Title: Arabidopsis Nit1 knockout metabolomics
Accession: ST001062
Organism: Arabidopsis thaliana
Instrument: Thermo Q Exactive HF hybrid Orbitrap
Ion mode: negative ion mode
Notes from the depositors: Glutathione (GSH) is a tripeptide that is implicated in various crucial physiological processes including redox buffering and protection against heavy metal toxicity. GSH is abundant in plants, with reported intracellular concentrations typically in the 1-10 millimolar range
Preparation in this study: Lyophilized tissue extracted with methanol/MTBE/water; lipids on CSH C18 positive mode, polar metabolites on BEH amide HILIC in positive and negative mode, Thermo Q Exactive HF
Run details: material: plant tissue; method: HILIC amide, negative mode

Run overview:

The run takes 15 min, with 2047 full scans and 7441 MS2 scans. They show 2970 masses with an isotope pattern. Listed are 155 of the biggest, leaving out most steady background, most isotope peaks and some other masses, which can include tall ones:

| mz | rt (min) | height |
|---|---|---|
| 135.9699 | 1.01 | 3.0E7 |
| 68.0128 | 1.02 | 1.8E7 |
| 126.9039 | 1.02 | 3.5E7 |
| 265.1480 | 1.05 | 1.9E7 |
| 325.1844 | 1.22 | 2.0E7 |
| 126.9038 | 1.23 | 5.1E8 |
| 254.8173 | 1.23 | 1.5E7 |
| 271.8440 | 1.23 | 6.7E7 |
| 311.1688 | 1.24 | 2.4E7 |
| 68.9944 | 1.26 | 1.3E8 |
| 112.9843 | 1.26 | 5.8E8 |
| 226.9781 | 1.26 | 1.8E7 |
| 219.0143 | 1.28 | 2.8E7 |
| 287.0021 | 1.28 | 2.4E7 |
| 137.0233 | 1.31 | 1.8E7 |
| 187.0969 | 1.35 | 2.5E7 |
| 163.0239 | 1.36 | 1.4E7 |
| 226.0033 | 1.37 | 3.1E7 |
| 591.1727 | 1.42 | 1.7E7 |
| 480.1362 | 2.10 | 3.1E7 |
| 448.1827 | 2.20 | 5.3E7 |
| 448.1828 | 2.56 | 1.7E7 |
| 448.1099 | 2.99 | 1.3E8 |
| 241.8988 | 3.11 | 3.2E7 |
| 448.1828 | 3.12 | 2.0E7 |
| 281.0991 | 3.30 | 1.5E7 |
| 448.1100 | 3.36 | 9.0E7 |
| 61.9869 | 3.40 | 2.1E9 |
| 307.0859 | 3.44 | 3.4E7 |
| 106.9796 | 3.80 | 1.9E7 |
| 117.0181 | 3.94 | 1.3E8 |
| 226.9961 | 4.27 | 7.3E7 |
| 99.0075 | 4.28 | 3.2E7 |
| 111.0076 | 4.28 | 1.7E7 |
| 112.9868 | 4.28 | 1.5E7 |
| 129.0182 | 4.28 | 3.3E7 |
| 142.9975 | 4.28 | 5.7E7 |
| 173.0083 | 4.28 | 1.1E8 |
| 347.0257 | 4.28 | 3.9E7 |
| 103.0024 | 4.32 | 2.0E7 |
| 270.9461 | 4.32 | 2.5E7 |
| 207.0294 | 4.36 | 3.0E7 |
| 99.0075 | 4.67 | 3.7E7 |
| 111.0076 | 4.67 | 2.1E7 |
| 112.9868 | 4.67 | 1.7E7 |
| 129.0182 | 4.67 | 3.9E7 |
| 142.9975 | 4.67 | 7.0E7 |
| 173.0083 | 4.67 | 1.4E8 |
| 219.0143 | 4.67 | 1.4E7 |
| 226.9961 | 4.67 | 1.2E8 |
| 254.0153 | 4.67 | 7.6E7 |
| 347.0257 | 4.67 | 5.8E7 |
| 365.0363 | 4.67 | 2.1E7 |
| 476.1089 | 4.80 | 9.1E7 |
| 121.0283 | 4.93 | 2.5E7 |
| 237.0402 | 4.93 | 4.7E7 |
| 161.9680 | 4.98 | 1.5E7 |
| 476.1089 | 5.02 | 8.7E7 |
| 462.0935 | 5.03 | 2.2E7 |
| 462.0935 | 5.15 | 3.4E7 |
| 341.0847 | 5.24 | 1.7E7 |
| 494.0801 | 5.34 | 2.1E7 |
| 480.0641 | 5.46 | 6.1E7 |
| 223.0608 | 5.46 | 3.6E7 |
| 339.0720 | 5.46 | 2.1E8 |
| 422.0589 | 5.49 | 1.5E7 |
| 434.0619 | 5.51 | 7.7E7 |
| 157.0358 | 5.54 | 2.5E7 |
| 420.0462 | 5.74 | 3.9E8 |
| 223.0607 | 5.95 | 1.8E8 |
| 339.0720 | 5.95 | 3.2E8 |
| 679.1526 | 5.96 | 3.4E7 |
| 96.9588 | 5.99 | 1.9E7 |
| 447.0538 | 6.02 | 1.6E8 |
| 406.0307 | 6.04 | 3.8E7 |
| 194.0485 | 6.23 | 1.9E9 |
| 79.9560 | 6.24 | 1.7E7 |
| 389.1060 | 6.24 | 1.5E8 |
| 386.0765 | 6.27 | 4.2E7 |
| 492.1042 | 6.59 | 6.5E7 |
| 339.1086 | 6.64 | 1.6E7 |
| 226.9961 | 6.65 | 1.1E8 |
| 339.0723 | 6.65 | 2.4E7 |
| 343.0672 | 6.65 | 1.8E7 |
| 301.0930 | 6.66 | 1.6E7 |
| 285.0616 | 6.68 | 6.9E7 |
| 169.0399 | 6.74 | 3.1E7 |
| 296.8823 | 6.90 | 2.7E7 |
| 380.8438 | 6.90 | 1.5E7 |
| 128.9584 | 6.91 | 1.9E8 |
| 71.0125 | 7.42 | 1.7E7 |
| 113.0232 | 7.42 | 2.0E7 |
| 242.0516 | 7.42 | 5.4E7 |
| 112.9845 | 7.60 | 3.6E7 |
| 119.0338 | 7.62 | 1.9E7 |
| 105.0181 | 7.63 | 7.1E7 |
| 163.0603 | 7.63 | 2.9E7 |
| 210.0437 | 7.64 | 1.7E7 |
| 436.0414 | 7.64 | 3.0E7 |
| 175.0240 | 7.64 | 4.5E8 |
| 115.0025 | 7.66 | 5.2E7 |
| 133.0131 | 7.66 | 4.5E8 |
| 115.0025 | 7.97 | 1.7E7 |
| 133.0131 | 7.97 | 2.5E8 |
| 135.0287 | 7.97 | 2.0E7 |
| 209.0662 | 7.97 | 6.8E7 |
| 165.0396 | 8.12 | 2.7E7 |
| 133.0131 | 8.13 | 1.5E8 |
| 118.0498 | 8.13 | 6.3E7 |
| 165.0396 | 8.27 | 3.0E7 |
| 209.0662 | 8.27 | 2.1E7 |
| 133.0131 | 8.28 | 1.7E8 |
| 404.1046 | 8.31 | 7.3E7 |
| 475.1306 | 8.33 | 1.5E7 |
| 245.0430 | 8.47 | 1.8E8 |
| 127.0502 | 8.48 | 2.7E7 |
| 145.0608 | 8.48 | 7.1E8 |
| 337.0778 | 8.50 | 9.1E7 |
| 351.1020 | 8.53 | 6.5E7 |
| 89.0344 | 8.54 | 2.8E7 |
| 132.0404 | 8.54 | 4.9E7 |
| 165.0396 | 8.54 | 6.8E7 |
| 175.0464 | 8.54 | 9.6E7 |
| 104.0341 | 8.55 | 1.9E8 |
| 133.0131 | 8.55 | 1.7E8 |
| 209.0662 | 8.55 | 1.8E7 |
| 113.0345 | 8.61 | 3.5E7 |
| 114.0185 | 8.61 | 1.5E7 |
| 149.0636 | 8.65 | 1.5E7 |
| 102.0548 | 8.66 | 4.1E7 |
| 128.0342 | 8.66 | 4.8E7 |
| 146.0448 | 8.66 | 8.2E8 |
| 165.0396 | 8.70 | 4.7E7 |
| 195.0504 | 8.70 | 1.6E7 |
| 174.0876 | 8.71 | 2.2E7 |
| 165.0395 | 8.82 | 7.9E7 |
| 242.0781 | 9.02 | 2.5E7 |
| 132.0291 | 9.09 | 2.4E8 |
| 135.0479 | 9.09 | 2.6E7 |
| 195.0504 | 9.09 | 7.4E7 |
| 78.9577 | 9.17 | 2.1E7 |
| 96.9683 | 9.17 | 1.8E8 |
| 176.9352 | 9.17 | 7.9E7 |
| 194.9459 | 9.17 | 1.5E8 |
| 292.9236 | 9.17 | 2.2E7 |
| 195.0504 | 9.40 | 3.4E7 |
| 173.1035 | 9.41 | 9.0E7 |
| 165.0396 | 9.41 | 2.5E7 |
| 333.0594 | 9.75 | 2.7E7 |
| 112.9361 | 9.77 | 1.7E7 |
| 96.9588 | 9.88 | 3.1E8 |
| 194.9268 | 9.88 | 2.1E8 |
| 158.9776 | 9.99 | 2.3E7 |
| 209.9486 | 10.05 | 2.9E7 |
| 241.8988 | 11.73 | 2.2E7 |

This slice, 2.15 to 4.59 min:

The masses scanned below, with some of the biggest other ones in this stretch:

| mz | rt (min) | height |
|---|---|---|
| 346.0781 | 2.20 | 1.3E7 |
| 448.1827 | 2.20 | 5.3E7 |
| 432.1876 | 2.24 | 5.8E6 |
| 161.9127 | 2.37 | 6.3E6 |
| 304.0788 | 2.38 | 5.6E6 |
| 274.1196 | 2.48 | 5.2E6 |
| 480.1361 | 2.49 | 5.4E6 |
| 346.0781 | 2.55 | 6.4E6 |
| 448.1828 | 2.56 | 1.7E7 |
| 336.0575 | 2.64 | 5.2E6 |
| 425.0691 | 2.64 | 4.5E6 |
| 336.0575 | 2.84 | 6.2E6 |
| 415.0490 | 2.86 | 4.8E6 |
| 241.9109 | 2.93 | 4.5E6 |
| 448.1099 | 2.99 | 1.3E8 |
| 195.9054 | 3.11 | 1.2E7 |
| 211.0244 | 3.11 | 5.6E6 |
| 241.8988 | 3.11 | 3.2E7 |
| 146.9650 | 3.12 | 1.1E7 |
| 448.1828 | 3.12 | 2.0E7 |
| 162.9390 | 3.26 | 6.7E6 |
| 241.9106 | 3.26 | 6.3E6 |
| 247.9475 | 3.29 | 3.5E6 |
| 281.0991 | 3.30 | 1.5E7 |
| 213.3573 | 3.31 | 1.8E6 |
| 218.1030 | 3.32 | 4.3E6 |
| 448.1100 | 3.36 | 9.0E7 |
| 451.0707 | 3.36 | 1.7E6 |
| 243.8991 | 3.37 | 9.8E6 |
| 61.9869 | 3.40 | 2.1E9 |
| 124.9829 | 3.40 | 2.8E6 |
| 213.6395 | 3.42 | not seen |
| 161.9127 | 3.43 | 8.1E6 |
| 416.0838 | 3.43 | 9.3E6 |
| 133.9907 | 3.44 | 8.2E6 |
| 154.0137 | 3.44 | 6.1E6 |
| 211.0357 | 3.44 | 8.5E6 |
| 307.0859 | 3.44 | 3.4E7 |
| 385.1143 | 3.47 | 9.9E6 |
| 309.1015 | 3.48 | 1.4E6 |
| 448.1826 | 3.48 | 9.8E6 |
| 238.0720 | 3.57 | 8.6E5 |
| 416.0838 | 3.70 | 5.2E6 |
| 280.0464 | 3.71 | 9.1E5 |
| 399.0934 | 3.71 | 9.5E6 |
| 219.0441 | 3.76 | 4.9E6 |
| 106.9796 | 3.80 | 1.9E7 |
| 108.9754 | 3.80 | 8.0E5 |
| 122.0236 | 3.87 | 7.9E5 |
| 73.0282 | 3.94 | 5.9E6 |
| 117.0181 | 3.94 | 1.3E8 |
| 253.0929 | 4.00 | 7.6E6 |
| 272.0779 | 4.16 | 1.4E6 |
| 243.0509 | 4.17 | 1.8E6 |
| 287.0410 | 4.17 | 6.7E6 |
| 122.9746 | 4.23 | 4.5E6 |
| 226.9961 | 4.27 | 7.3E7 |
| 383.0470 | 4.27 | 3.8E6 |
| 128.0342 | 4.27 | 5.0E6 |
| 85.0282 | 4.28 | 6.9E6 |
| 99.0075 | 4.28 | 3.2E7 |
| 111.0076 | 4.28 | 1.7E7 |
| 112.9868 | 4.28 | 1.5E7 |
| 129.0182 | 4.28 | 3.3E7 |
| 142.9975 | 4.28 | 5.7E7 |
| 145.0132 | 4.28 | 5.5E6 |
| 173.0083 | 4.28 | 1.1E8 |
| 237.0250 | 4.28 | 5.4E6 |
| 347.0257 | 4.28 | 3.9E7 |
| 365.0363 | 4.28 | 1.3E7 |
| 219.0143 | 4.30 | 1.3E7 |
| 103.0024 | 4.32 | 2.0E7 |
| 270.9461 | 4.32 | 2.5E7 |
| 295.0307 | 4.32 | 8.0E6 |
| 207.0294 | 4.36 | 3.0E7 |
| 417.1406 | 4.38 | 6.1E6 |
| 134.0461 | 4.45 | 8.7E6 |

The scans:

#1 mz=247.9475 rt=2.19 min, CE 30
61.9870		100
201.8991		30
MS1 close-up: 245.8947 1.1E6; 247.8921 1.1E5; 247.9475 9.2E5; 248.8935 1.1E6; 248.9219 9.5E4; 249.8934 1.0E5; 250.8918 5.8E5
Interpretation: Likely inorganic or metal-containing ion.

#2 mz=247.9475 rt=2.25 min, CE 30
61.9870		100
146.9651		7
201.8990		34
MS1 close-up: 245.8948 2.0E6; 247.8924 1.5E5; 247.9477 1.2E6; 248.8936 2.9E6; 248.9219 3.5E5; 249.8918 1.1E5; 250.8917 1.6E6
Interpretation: Likely inorganic or metal-containing ion.

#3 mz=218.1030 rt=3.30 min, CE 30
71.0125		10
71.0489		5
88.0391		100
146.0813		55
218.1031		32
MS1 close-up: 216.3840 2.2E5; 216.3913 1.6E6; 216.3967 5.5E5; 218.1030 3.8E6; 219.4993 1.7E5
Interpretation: C9H17NO5, seen as [M-H]-. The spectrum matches pantothenic acid, O=C(O)CCNC(=O)C(O)C(C)(C)CO (MSI level 2). Class: Organic oxygen compounds / Organooxygen compounds.
Annotated peaks: 71.0125 C3H3O2-; 71.0489 C4H7O- (piece *C(C)(C)CO); 88.0391 C3H6NO2-; 146.0813 C6H12NO3- (piece *NC(=O)C(O)C(C)(C)CO); 218.1031 C9H16NO5- precursor

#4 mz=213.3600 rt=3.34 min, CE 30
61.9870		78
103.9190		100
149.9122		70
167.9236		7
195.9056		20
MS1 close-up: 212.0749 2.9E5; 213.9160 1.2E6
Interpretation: Likely inorganic or metal-containing ion.

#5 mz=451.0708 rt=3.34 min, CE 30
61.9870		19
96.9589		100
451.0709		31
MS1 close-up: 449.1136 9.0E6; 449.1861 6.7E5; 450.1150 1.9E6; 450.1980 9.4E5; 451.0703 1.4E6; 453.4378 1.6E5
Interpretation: Ion formula C20H19O10S-; adduct and structure open.
Annotated peaks: 96.9589 HO4S-; 451.0709 C20H19O10S- precursor

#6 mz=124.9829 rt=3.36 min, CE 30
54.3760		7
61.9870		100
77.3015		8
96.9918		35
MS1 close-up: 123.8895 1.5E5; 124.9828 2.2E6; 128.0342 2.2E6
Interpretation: Likely inorganic or metal-containing ion. This scan alone may not settle the call.

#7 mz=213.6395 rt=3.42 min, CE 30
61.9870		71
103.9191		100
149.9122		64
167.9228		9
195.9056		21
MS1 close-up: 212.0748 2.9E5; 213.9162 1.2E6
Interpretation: Likely inorganic or metal-containing ion.

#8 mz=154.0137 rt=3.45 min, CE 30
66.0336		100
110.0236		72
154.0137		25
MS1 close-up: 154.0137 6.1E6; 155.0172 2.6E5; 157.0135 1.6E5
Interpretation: Likely formula C6H5NO4 ([M-H]-, ion C6H4NO4-).
Annotated peaks: 66.0336 C4H4N-; 110.0236 C5H4NO2-; 154.0137 C6H4NO4- precursor
Chance of each structure for C6H5NO4 [M-H]-: Citrazinic acid, O=C(O)c1cc(O)[nH]c(=O)c1 0.14; O=C(O)C1=CC(O)C(=O)N=C1 (in silico) 0.03; other 0.83

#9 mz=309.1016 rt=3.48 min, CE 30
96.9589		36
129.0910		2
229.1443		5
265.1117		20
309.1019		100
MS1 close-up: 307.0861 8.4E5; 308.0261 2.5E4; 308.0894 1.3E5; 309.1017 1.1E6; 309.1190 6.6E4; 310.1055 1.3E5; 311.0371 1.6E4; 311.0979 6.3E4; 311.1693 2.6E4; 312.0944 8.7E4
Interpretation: Losses from the precursor: SO3 to 229.1443. Tentative formulas, best first: C12H23O5P2-, score 0.30. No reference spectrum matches.

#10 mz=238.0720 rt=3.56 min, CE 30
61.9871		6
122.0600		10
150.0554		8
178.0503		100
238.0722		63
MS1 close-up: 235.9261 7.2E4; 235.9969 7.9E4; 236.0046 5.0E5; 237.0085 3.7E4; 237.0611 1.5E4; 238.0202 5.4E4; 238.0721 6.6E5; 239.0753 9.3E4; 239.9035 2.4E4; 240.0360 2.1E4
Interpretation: Formula only (level 4): ion C11H12NO5-; adduct uncertain.
Annotated peaks: 122.0600 C7H8NO-; 150.0554 C8H8NO2-; 178.0503 C9H8NO3-; 238.0722 C11H12NO5- precursor

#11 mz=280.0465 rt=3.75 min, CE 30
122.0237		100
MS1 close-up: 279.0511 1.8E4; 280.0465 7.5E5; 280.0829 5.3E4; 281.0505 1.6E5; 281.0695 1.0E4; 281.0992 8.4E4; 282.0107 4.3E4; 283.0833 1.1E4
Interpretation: Likely formula C12H11NO7 ([M-H]-, ion C12H10NO7-). Likely class: Pyridines and derivatives.
Annotated peaks: 122.0237 C6H4NO2-
Chance of each structure for C12H11NO7 [M-H]-: O=C1OC(C(O)COC(=O)c2cccnc2)C(O)=C1O 0.46; O=C1OC(C(O)CO)C(OC(=O)c2cccnc2)=C1O 0.24; other 0.30

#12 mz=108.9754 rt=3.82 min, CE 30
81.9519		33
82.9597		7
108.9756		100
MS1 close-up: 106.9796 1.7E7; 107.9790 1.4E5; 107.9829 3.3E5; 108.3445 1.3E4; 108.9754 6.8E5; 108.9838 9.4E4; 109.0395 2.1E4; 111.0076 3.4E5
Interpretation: Likely inorganic or metal-containing ion.

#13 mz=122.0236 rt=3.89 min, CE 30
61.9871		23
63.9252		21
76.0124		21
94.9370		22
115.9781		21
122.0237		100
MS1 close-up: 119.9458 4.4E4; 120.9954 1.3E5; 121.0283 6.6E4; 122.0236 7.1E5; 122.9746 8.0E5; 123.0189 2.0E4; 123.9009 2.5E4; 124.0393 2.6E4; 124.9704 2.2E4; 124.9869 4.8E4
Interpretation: Likely inorganic or metal-containing ion.

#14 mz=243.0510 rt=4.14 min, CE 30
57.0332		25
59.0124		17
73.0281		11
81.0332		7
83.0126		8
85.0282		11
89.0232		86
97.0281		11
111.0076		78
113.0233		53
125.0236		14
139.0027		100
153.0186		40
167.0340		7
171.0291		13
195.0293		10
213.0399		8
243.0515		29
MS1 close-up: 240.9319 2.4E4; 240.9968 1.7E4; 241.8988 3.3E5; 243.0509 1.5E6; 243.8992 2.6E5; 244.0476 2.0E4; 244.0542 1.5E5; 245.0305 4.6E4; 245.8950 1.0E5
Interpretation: Likely formula C10H12O7 ([M-H]-, ion C10H11O7-).
Annotated peaks: 57.0332 C3H5O-; 59.0124 C2H3O2-; 73.0281 C3H5O2-; 81.0332 C5H5O-; 83.0126 C4H3O2-; 85.0282 C4H5O2-; 89.0232 C3H5O3-; 97.0281 C5H5O2-; 111.0076 C5H3O3-; 113.0233 C5H5O3-; 125.0236 C6H5O3-; 153.0186 C7H5O4-; 167.0340 C8H7O4-; 171.0291 C7H7O5-; 195.0293 C9H7O5-; 213.0399 C9H9O6-; 243.0515 C10H11O7- precursor

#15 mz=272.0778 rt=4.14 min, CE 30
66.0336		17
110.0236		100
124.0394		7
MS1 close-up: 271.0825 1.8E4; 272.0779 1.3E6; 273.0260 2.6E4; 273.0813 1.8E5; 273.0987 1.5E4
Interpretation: Likely formula C11H15NO7 ([M-H]-, ion C11H14NO7-).
Annotated peaks: 66.0336 C4H4N-; 110.0236 C5H4NO2-; 124.0394 C6H6NO2-
Chance of each structure for C11H15NO7 [M-H]-: O=C(OC1OC(CO)C(O)C(O)C1O)c1ccc[nH]1 0.35; other 0.65

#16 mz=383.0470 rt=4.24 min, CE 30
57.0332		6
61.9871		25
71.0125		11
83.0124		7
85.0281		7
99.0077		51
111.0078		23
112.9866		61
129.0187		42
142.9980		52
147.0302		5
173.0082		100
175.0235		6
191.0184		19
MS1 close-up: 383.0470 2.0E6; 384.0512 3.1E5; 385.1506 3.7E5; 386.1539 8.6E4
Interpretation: Best ion formula, uncertain: C12H15O14-.
Annotated peaks: 57.0332 C3H5O-; 71.0125 C3H3O2-; 83.0124 C4H3O2-; 85.0281 C4H5O2-; 99.0077 C4H3O3-; 111.0078 C5H3O3-; 112.9866 C4HO4-; 129.0187 C5H5O4-; 142.9980 C5H3O5-; 173.0082 C6H5O6-; 175.0235 C6H7O6-; 191.0184 C6H7O7-

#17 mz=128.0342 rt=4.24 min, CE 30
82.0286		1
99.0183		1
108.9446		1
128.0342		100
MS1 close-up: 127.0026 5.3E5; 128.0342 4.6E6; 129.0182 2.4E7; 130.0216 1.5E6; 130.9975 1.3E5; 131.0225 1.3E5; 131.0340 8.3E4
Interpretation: Best ion formula, uncertain: C5H6NO3-.

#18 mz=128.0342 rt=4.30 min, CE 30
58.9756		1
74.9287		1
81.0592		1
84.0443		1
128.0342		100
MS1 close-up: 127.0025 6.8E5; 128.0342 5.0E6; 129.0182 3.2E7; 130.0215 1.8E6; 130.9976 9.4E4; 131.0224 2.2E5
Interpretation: Best ion formula, uncertain: C5H6NO3-. This scan alone may not settle the call.

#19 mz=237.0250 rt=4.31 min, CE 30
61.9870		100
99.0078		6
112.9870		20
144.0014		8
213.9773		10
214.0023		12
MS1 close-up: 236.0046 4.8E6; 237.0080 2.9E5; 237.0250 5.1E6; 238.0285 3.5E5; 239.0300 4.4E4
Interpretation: Likely inorganic or metal-containing ion.

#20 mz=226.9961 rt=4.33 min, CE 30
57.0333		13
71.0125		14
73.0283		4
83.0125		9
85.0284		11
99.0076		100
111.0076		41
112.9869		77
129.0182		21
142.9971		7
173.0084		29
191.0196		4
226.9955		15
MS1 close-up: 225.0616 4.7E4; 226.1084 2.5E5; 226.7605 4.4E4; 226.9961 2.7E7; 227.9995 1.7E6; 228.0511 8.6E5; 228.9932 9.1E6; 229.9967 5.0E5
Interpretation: Likely formula C6H9ClO7 ([M-H]-, ion C6H8ClO7-).
Annotated peaks: 57.0333 C3H5O-; 71.0125 C3H3O2-; 73.0283 C3H5O2-; 83.0125 C4H3O2-; 85.0284 C4H5O2-; 99.0076 C4H3O3-; 111.0076 C5H3O3-; 112.9869 C4HO4-; 129.0182 C5H5O4-; 142.9971 C5H3O5-; 173.0084 C6H5O6-; 191.0196 C6H7O7-; 226.9955 C6H8ClO7- precursor
Chance of each structure: O=C1OC(C(O)CO)C2(O)OC12O as [M+Cl]- 0.08; 5-[(1S)-1,2-dihydroxyethyl]-4-hydroperoxyoxolane-2,3-dione, O=C1OC(C(O)CO)C(OO)C1=O as [M+Cl]- 0.07; 5-[(1S)-1,2-dihydroxyethyl]-3,3-dihydroxyoxolane-2,4-dione, O=C1OC(C(O)CO)C(=O)C1(O)O as [M+Cl]- 0.06; O=C(O)C(O)C(O)C(Cl)C(O)C(=O)O as [M-H]- (in silico) 0.04; other 0.75

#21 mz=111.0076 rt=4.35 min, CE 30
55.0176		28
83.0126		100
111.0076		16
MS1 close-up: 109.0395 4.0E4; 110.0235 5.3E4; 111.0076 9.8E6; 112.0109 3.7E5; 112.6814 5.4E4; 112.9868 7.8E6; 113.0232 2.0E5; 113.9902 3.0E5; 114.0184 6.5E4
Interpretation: Appears at about the same time as scan 20, whose fragments include this mass, so it may be a piece formed before the scan. Without that clue: Likely formula C5H4O3 ([M-H]-, ion C5H3O3-). This scan alone may not settle the call.
Annotated peaks: 55.0176 C3H3O-; 83.0126 C4H3O2-; 111.0076 C5H3O3- precursor

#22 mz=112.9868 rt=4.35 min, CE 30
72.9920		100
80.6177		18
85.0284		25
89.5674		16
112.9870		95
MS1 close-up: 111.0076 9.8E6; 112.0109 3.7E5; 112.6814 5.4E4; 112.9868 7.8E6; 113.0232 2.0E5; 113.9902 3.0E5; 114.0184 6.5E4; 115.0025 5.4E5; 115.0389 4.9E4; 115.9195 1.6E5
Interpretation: Elutes with scan 20, which has this ion among its fragments, so it may be a piece broken off in the ion source. Without that clue: Best ion formula, uncertain: C4HO4-. May be an in-source fragment.

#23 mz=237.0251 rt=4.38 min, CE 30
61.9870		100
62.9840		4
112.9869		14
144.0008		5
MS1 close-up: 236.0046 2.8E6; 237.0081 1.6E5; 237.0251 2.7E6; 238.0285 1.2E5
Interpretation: Likely inorganic or metal-containing ion.

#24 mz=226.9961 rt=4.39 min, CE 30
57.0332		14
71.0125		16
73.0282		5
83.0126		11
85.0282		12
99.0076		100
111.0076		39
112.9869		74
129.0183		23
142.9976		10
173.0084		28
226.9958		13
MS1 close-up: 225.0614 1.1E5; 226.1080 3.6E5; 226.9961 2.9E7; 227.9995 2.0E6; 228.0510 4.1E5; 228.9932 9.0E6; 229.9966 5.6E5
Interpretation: Likely formula C6H9ClO7 ([M-H]-, ion C6H8ClO7-).
Annotated peaks: 57.0332 C3H5O-; 71.0125 C3H3O2-; 73.0282 C3H5O2-; 83.0126 C4H3O2-; 85.0282 C4H5O2-; 99.0076 C4H3O3-; 111.0076 C5H3O3-; 112.9869 C4HO4-; 129.0183 C5H5O4-; 142.9976 C5H3O5-; 173.0084 C6H5O6-; 226.9958 C6H8ClO7- precursor
Chance of each structure: O=C1OC(C(O)CO)C2(O)OC12O as [M+Cl]- 0.08; 5-[(1S)-1,2-dihydroxyethyl]-4-hydroperoxyoxolane-2,3-dione, O=C1OC(C(O)CO)C(OO)C1=O as [M+Cl]- 0.07; 5-[(1S)-1,2-dihydroxyethyl]-3,3-dihydroxyoxolane-2,4-dione, O=C1OC(C(O)CO)C(=O)C1(O)O as [M+Cl]- 0.06; O=C(O)C(O)C(O)C(Cl)C(O)C(=O)O as [M-H]- (in silico) 0.04; other 0.75

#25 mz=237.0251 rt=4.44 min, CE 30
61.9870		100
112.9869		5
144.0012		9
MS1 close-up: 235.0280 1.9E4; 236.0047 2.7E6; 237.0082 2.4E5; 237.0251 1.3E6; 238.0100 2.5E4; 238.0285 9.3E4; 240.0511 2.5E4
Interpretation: Likely inorganic or metal-containing ion.

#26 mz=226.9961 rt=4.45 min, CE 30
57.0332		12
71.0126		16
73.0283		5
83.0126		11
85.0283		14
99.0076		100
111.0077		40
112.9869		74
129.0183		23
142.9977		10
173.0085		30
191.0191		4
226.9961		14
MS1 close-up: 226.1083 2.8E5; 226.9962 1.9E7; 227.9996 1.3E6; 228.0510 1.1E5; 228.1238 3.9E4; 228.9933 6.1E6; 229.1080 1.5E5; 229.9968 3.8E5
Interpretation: Likely formula C6H9ClO7 ([M-H]-, ion C6H8ClO7-).
Annotated peaks: 57.0332 C3H5O-; 71.0126 C3H3O2-; 73.0283 C3H5O2-; 83.0126 C4H3O2-; 85.0283 C4H5O2-; 99.0076 C4H3O3-; 111.0077 C5H3O3-; 112.9869 C4HO4-; 129.0183 C5H5O4-; 142.9977 C5H3O5-; 173.0085 C6H5O6-; 191.0191 C6H7O7-; 226.9961 C6H8ClO7- precursor
Chance of each structure: O=C1OC(C(O)CO)C2(O)OC12O as [M+Cl]- 0.08; 5-[(1S)-1,2-dihydroxyethyl]-4-hydroperoxyoxolane-2,3-dione, O=C1OC(C(O)CO)C(OO)C1=O as [M+Cl]- 0.07; 5-[(1S)-1,2-dihydroxyethyl]-3,3-dihydroxyoxolane-2,4-dione, O=C1OC(C(O)CO)C(=O)C1(O)O as [M+Cl]- 0.06; O=C(O)C(O)C(O)C(Cl)C(O)C(=O)O as [M-H]- (in silico) 0.04; other 0.75

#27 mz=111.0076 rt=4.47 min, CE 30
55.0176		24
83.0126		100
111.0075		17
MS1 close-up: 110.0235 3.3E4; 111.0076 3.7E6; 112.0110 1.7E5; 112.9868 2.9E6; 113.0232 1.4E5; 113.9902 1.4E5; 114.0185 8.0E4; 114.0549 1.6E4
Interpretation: Comes out with scan 20, which has this ion among its fragments, so it may be a piece broken off in the ion source. Without that clue: Likely formula C5H4O3 ([M-H]-, ion C5H3O3-). This scan alone may not settle the call.
Annotated peaks: 55.0176 C3H3O-; 83.0126 C4H3O2-; 111.0075 C5H3O3- precursor

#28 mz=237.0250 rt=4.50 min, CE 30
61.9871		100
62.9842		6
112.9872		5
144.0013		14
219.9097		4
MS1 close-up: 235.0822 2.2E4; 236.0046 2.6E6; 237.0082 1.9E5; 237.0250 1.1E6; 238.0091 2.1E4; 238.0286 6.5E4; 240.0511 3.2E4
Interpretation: Likely inorganic or metal-containing ion.

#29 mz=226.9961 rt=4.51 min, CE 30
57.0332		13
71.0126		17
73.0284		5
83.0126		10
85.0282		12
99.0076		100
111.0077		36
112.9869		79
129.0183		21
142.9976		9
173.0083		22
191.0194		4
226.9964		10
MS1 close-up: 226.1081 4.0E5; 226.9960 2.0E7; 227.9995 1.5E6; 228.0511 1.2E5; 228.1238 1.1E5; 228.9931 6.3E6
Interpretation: Likely formula C6H9ClO7 ([M-H]-, ion C6H8ClO7-).
Annotated peaks: 57.0332 C3H5O-; 71.0126 C3H3O2-; 73.0284 C3H5O2-; 83.0126 C4H3O2-; 85.0282 C4H5O2-; 99.0076 C4H3O3-; 111.0077 C5H3O3-; 112.9869 C4HO4-; 129.0183 C5H5O4-; 142.9976 C5H3O5-; 173.0083 C6H5O6-; 191.0194 C6H7O7-; 226.9964 C6H8ClO7- precursor
Chance of each structure: O=C1OC(C(O)CO)C2(O)OC12O as [M+Cl]- 0.08; 5-[(1S)-1,2-dihydroxyethyl]-4-hydroperoxyoxolane-2,3-dione, O=C1OC(C(O)CO)C(OO)C1=O as [M+Cl]- 0.07; 5-[(1S)-1,2-dihydroxyethyl]-3,3-dihydroxyoxolane-2,4-dione, O=C1OC(C(O)CO)C(=O)C1(O)O as [M+Cl]- 0.06; O=C(O)C(O)C(O)C(Cl)C(O)C(=O)O as [M-H]- (in silico) 0.04; other 0.75

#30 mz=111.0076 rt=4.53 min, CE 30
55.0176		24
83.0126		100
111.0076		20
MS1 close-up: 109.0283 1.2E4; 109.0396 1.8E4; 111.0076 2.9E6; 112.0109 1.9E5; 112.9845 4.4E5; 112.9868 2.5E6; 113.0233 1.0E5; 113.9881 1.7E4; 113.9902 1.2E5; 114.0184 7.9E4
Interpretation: Appears at about the same time as scan 20, which has this ion among its fragments, so it may be a piece broken off in the ion source. From this scan alone: Likely formula C5H4O3 ([M-H]-, ion C5H3O3-).
Annotated peaks: 55.0176 C3H3O-; 83.0126 C4H3O2-; 111.0076 C5H3O3- precursor
Chance of each structure for C5H4O3 [M-H]-: 3-hydroxy-2H-pyran-2-one, O=c1occcc1O 0.10; 3-Hydroxy-4H-pyran-4-one, O=c1ccocc1O 0.07; 4-hydroxyfuran-3-carbaldehyde, O=Cc1cocc1O 0.06; 5-hydroxyfuran-2-carbaldehyde, O=Cc1ccc(O)o1 0.04; 5-oxo-2H-furan-3-carbaldehyde, O=CC1=CC(=O)OC1 0.03; other 0.70

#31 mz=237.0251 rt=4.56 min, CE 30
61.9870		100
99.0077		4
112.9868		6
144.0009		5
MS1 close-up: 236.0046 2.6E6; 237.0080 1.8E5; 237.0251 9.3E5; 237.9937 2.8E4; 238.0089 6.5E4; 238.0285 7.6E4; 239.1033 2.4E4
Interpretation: Likely inorganic or metal-containing ion.

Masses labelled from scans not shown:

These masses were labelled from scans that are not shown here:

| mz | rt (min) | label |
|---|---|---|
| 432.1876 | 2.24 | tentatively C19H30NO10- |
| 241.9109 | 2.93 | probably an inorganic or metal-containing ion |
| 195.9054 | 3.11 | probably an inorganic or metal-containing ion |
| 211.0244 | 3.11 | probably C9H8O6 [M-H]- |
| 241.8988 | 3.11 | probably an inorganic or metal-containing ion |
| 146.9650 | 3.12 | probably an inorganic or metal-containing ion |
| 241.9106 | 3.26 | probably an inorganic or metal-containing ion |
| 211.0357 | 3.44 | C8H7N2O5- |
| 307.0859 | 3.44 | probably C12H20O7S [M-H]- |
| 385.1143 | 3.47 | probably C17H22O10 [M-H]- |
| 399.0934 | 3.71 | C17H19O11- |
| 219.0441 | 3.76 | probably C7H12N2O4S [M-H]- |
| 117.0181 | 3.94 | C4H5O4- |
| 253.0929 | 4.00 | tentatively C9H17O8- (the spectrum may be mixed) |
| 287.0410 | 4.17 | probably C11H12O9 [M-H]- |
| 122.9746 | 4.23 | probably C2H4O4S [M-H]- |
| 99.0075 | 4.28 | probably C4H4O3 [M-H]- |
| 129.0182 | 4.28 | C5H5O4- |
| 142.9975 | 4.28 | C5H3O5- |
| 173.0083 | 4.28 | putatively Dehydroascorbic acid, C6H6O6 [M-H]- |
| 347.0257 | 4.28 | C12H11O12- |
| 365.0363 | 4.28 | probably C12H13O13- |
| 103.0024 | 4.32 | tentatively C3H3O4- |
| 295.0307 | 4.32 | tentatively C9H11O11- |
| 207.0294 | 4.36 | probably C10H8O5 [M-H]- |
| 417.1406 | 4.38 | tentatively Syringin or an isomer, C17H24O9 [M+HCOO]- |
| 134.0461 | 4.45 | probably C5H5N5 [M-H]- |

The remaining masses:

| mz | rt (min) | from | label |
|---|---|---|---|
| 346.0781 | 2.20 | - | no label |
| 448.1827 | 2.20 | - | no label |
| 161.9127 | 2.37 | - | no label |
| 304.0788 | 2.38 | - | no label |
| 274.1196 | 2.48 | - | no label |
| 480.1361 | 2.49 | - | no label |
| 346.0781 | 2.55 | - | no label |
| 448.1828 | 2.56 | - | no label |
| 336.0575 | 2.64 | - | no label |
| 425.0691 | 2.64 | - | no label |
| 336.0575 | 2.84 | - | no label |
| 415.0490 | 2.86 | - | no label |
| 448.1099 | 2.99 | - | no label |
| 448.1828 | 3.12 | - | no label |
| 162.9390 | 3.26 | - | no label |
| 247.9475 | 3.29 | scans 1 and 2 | probably an inorganic or metal-containing ion |
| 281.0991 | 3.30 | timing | probably [M+NO3]- of the molecule that gives 218.1030 (putatively pantothenic acid) |
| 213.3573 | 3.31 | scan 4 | probably an inorganic or metal-containing ion |
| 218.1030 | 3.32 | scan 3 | putatively pantothenic acid, C9H17NO5 [M-H]- |
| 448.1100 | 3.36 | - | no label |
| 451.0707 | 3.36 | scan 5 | C20H19O10S- |
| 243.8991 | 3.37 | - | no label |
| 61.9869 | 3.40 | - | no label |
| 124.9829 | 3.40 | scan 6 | probably an inorganic or metal-containing ion |
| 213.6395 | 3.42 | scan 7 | probably an inorganic or metal-containing ion (not in the survey scan, so doubtful) |
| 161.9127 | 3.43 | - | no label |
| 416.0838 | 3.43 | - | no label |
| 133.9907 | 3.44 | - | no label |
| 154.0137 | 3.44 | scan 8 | probably C6H5NO4 [M-H]- |
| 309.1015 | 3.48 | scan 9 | no label |
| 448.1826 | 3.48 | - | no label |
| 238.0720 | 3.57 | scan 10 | C11H12NO5- |
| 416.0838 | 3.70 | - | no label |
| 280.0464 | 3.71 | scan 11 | probably C12H11NO7 [M-H]- |
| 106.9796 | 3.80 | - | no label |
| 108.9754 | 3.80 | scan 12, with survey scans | probably an isotope peak of 106.9796 |
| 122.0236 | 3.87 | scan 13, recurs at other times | probably an inorganic or metal-containing ion (perhaps background, or a peak's tail) |
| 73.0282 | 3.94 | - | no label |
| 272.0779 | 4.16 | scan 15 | probably C11H15NO7 [M-H]- |
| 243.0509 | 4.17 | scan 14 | probably C10H12O7 [M-H]- |
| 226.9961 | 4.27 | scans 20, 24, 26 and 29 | probably C6H9ClO7 [M-H]- |
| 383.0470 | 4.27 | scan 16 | tentatively C12H15O14- |
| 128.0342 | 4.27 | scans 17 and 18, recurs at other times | tentatively C5H6NO3- (perhaps background, or a peak's tail) |
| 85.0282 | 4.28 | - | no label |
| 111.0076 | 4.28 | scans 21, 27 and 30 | probably C5H4O3 [M-H]- |
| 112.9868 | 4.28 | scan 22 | tentatively C4HO4- |
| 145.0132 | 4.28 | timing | probably [M+HCOO]- of the molecule that gives 99.0075 (C4H4O3) |
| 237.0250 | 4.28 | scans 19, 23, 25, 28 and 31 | probably an inorganic or metal-containing ion |
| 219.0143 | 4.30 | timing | probably [M+HCOO]- of the molecule that gives 173.0083 (putatively Dehydroascorbic acid) |
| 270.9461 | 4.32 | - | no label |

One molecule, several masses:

- At 3.32 min, 2 masses probably come from one molecule, putatively pantothenic acid (C9H17NO5): 218.1030 [M-H]- and 281.0991 [M+NO3]-.
- At 4.28 min, 2 masses probably come from one molecule, putatively Dehydroascorbic acid (C6H6O6): 173.0083 [M-H]- and 219.0143 [M+HCOO]-.
- At 4.28 min, 2 masses probably come from one molecule, C4H4O3: 99.0075 [M-H]- and 145.0132 [M+HCOO]-.